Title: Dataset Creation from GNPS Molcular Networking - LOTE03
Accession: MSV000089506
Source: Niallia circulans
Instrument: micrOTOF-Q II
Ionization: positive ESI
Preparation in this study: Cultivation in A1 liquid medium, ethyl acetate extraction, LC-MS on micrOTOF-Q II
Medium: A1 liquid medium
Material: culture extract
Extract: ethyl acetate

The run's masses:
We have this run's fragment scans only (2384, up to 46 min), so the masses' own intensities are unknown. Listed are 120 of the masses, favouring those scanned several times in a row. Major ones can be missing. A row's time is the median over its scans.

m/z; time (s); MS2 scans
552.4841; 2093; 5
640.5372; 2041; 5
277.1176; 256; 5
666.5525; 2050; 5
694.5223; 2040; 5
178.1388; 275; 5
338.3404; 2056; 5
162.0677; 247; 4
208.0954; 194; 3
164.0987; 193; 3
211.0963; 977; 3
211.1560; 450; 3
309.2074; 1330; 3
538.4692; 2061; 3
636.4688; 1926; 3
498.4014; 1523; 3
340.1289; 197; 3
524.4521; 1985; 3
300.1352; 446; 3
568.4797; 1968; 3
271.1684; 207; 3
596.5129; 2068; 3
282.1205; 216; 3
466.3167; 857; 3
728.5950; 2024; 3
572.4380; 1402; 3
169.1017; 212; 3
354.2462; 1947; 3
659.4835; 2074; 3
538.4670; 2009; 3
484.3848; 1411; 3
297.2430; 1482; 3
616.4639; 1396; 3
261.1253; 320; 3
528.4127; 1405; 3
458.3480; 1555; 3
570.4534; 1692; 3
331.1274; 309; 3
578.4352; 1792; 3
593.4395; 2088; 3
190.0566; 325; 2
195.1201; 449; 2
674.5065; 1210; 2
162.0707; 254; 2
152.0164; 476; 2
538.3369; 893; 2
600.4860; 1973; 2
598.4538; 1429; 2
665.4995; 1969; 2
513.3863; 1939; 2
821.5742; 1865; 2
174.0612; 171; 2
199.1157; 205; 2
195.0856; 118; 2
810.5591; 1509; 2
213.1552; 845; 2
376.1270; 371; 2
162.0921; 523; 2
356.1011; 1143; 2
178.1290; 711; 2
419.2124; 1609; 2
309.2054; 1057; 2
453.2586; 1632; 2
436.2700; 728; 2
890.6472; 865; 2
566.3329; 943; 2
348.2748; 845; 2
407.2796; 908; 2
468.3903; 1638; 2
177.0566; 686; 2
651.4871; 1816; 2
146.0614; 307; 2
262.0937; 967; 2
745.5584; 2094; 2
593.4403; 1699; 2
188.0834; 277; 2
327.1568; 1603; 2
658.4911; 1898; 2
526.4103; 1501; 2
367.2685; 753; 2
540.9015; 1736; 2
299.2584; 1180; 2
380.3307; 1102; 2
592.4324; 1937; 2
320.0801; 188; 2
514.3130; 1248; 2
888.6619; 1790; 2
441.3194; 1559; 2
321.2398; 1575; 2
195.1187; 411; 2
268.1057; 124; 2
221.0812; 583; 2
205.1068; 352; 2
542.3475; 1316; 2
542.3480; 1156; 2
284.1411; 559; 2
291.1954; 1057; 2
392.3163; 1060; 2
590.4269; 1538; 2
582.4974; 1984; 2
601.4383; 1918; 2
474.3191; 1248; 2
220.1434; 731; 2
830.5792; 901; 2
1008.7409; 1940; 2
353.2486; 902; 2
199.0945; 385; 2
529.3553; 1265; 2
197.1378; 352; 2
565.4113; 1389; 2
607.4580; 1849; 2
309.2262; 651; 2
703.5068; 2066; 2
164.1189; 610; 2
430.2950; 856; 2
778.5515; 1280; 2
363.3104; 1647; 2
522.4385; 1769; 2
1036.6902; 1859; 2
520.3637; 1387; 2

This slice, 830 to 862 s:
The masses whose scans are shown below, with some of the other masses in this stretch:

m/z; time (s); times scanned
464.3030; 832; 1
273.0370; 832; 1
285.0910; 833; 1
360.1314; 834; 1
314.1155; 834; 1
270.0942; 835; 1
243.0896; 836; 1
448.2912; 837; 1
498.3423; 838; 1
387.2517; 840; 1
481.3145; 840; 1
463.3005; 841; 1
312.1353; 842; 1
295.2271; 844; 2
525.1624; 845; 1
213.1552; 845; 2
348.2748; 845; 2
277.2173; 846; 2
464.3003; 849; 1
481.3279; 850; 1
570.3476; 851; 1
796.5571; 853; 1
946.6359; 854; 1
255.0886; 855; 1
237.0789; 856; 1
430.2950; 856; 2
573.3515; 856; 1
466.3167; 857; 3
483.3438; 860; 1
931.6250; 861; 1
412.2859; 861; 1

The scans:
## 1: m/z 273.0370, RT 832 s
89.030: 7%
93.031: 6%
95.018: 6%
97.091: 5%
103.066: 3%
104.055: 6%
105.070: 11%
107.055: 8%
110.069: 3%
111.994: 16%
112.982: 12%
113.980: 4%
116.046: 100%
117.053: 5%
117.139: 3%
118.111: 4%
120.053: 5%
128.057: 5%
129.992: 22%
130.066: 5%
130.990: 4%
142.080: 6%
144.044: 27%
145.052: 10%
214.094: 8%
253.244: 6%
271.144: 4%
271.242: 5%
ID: Small ions: 105.070 C8H9+.

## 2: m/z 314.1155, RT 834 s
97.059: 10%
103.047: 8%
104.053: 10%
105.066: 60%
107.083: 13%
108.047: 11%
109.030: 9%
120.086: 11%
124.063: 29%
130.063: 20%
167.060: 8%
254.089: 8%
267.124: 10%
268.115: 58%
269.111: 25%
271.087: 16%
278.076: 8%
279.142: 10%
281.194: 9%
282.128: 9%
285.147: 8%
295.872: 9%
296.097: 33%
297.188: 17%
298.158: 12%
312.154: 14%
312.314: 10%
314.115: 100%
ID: Unknown.

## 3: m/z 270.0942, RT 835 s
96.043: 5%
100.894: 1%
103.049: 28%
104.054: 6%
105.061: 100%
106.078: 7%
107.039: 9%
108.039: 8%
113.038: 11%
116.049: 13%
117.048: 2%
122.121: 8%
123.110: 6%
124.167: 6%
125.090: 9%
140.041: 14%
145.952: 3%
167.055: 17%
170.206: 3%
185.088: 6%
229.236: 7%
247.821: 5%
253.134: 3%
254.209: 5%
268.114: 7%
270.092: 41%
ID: Tentative formulas, best first: C16H16NOS+, score 0.20. Small ions: 116.049 C8H6N+, 113.038 C9H5+, 103.049 C3H7N2O2+.

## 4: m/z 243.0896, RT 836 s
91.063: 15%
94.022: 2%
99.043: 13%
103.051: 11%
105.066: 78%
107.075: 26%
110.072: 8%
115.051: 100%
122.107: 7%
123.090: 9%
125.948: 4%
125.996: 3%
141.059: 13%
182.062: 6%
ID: Tentative formulas, best first: C11H16ClN2O2+, score 0.40. Small ions: 105.066 C3H9N2O2+.

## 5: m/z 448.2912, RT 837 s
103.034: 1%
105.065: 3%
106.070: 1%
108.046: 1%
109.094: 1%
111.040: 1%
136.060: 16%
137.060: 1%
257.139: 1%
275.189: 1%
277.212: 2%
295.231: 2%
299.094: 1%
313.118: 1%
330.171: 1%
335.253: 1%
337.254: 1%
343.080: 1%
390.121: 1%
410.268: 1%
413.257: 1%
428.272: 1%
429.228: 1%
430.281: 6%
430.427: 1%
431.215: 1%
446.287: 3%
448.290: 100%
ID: Tentative formulas, best first: C23H38N5O4+, score 0.12. Losses from the precursor: H2O to 430.281. Small ions: 105.065 C3H9N2O2+.

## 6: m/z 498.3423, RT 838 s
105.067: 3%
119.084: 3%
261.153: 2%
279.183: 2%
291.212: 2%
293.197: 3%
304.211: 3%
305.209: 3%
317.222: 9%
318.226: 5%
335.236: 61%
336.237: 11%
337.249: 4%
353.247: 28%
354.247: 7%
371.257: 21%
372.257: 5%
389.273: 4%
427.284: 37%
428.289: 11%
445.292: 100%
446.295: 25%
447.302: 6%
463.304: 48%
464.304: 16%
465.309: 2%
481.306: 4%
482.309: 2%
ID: Ion C27H48NO7+, likely [M+NH4]+ of C27H44O7; structure open. Estimated probability 0.91.
Possible structures for C27H44O7 [M+NH4]+ (probability): CC(CCC(=O)OCC(O)CO)C1CCC2C3C(=O)CC4CC(O)CCC4(C)C3CC(O)C12C (in silico) 20%; something else 80%

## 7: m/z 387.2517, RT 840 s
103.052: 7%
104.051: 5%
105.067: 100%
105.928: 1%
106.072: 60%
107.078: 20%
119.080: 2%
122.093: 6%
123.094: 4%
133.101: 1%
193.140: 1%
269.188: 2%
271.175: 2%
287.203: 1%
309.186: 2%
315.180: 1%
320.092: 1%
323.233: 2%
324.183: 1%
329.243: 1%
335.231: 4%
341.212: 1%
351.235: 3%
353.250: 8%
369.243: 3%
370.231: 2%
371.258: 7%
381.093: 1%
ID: Tentative composition C24H35O4+. This scan alone may not settle the call. Some main peaks are unassigned, so the spectrum may be mixed.

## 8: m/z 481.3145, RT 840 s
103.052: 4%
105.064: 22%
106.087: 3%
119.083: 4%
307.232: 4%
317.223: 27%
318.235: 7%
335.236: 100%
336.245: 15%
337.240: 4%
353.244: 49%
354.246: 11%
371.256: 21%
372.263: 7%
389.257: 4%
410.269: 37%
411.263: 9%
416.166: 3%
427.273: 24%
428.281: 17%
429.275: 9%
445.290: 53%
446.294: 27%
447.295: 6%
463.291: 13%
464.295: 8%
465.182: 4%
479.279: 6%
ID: Comes out with scan 6, and together they fit one molecule, C27H44O7, as [M+NH4]+ there and [M+H]+ here. The ion is then C27H45O7+.

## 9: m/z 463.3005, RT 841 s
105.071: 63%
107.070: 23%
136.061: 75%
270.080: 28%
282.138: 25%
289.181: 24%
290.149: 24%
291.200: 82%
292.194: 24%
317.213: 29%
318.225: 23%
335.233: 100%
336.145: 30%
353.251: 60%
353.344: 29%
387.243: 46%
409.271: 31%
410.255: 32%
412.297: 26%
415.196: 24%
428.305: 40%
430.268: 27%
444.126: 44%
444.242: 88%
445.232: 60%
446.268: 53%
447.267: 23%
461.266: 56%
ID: Losses from the precursor: 3 H2O to 409.271. Small ions: 107.070 C4H11O3+.

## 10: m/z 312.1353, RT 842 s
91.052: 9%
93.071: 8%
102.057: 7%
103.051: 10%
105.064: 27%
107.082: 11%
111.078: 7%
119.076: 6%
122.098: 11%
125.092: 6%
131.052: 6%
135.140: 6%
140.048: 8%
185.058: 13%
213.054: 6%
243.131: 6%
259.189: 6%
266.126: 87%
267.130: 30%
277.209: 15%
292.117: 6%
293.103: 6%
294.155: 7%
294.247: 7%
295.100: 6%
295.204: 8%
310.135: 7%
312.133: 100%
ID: Tentative composition C17H18N3O3+.

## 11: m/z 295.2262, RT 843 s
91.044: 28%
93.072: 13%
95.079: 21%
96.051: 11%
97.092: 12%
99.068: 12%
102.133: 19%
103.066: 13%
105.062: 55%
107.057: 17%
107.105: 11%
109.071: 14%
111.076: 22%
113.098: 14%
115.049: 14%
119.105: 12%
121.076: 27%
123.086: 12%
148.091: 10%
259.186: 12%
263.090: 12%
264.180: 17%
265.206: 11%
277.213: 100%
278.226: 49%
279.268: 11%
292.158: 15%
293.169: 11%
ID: Tentative composition C18H31O3+. This scan alone may not settle the call. Some main peaks are unassigned, so the spectrum may be mixed.

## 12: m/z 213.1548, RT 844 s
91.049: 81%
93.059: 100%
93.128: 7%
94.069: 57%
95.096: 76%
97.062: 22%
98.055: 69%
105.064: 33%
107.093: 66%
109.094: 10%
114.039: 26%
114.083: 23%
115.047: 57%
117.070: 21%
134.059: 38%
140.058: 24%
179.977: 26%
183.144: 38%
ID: Losses from the precursor: CH2O to 183.144.

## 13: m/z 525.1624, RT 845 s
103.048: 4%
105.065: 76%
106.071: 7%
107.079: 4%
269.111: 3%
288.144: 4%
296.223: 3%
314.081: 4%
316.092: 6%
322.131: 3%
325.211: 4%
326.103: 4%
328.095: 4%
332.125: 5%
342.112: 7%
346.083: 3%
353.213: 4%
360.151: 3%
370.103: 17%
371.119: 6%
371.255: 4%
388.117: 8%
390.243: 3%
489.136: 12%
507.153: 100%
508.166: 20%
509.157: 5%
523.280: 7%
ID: Losses from the precursor: H2O to 507.153. Small ions: 105.065 C3H9N2O2+.

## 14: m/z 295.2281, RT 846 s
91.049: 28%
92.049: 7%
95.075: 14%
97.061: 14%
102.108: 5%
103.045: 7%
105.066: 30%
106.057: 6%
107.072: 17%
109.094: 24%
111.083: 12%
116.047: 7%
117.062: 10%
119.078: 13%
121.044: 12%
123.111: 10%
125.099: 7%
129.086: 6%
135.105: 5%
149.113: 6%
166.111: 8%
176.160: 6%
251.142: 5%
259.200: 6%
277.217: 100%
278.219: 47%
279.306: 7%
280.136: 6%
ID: Tentative composition C18H31O3+. Some main peaks are unassigned, so the spectrum may be mixed.

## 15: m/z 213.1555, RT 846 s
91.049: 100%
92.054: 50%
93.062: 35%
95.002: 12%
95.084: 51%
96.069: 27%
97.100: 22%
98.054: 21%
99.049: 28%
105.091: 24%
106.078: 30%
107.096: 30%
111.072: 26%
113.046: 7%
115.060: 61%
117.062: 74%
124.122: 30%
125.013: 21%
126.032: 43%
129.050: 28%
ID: No annotation.

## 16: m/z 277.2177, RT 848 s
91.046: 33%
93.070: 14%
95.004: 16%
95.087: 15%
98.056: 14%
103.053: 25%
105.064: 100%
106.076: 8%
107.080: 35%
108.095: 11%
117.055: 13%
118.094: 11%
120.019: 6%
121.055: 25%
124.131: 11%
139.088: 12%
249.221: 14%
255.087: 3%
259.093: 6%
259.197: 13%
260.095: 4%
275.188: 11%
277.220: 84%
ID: Small ions: 93.070 C7H9+.

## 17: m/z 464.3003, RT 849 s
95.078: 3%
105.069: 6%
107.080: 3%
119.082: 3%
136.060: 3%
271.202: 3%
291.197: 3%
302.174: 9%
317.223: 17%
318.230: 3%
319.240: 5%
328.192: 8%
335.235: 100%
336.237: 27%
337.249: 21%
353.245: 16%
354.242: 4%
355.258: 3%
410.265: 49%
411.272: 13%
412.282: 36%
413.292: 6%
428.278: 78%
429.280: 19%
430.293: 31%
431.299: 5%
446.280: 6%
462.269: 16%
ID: Ion C26H42NO6+, likely [M+H]+ of C26H41NO6; structure open. Estimated probability 0.89.
Possible structures for C26H41NO6 [M+H]+ (probability): 7-oxo-glycodeoxycholate, CC(CCC(=O)NCC(=O)O)C1CCC2C3C(=O)CC4CC(O)CCC4(C)C3CC(O)C12C 13%; something else 87%

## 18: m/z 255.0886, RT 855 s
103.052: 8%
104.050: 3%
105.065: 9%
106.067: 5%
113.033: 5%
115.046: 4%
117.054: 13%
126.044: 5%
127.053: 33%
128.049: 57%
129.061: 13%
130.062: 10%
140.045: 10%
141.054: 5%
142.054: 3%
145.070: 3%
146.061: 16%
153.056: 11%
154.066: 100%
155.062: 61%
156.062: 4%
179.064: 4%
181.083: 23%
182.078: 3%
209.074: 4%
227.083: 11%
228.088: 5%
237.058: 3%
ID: Likely calcium adduct ion: CaC9H17N3O3+. Estimated probability 0.50.

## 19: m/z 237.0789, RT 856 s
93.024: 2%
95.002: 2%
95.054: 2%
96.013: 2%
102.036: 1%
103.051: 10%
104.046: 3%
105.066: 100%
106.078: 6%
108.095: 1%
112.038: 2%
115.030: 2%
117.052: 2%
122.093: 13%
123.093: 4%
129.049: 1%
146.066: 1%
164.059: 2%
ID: Tentative formulas, best first: C11H14N2O2P+, score 0.14.

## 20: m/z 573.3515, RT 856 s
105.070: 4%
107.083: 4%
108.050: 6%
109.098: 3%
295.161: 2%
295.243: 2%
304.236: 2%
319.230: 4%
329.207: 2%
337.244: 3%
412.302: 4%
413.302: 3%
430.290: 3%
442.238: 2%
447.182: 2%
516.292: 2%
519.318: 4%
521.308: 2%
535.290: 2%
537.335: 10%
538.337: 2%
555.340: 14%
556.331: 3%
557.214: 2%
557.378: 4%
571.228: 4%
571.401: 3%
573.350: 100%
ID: Tentative composition C30H50N2NaO7+. Estimated probability 0.60.

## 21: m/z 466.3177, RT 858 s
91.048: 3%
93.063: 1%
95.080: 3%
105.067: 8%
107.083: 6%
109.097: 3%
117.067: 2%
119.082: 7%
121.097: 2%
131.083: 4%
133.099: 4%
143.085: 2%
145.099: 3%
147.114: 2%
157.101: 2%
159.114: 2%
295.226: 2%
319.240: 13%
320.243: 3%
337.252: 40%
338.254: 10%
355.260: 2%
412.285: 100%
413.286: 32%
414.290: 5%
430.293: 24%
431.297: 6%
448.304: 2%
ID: [M+H]+ of C26H43NO6; best candidate, uncertain: glycocholic acid, CC(CCC(=O)NCC(=O)O)C1CCC2C3C(O)CC4CC(O)CCC4(C)C3CC(O)C12C. Estimated probability 0.52.
Possible structures for C26H43NO6 [M+H]+ (probability): glycocholic acid, CC(CCC(=O)NCC(=O)O)C1CCC2C3C(O)CC4CC(O)CCC4(C)C3CC(O)C12C 52%; CC(CCC(=O)NCC(=O)O)C1CCC2C3(O)CCC4CC(O)CCC4(C)C3CC(O)C12C 12%; something else 36%

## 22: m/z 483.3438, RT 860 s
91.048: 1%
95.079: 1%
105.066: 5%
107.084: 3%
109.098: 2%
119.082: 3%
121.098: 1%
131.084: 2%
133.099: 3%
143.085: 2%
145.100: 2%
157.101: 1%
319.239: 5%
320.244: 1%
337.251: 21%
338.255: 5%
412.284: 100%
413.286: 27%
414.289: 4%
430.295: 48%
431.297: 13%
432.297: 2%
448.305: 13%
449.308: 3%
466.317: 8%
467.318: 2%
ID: Appears at about the same time as scan 21, and the two masses fit one molecule, C26H43NO6, as [M+H]+ there and [M+NH4]+ here. glycocholic acid, CC(CCC(=O)NCC(=O)O)C1CCC2C3C(O)CC4CC(O)CCC4(C)C3CC(O)C12C or a close isomer (C26H43NO6, [M+NH4]+). Estimated probability 1.00.
Possible structures for C26H43NO6 [M+NH4]+ (probability): glycocholic acid, CC(CCC(=O)NCC(=O)O)C1CCC2C3C(O)CC4CC(O)CCC4(C)C3CC(O)C12C 36%; CC(CCC(=O)NCC(=O)O)C1CCC2C3(O)CCC4CC(O)CCC4(C)C3CC(O)C12C 15%; glycohyocholic acid, CC(CCC(=O)NCC(=O)O)C1CCC2C3C(O)C(O)C4CC(O)CCC4(C)C3CCC12C 13%; CC(CCC(=O)NCC(=O)O)C1CCC2C3CC(O)C4CC(O)CCC4(C)C3CC(O)C12C 12%; something else 24%

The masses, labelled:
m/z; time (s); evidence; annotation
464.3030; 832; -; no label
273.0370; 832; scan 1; no label
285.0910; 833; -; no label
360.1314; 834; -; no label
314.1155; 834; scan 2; no label
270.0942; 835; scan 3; no label
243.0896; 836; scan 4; no label
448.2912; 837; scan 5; no label
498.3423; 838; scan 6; probably C27H44O7 [M+NH4]+
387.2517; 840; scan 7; tentatively C24H35O4+ (the spectrum may be mixed)
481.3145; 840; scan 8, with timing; probably [M+H]+ of the molecule that gives 498.3423 (C27H44O7)
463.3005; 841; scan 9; no label
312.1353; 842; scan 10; tentatively C17H18N3O3+
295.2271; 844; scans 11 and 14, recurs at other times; tentatively C18H31O3+ (the spectrum may be mixed) (perhaps background, or a peak's tail)
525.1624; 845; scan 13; no label
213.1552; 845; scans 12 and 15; no label
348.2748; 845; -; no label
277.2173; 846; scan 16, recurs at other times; no label (perhaps background, or a peak's tail)
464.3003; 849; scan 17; probably C26H41NO6 [M+H]+
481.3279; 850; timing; probably [M+NH4]+ of the molecule that gives 464.3003 (C26H41NO6)
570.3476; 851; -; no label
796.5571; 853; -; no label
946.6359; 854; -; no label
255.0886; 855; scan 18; probably a calcium adduct ion
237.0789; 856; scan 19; no label
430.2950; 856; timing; probably [M+H-2H2O]+ of the molecule that gives 483.3438 (glycocholic acid or an isomer)
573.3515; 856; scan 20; tentatively C30H50N2NaO7+
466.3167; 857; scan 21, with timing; probably [M+H]+ of the molecule that gives 483.3438 (glycocholic acid or an isomer)
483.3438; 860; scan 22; glycocholic acid or an isomer, C26H43NO6 [M+NH4]+
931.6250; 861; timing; probably [2M+H]+ of the molecule that gives 483.3438 (glycocholic acid or an isomer)
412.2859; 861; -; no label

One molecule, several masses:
- At 838 s, 2 masses probably come from one molecule, C27H44O7: 498.3423 [M+NH4]+ and 481.3145 [M+H]+.
- At 849 s, 2 masses probably come from one molecule, C26H41NO6: 464.3003 [M+H]+ and 481.3279 [M+NH4]+.
- At 860 s, 4 masses probably come from one molecule, glycocholic acid or an isomer (C26H43NO6): 483.3438 [M+NH4]+, 466.3167 [M+H]+, 430.2950 [M+H-2H2O]+ and 931.6250 [2M+H]+.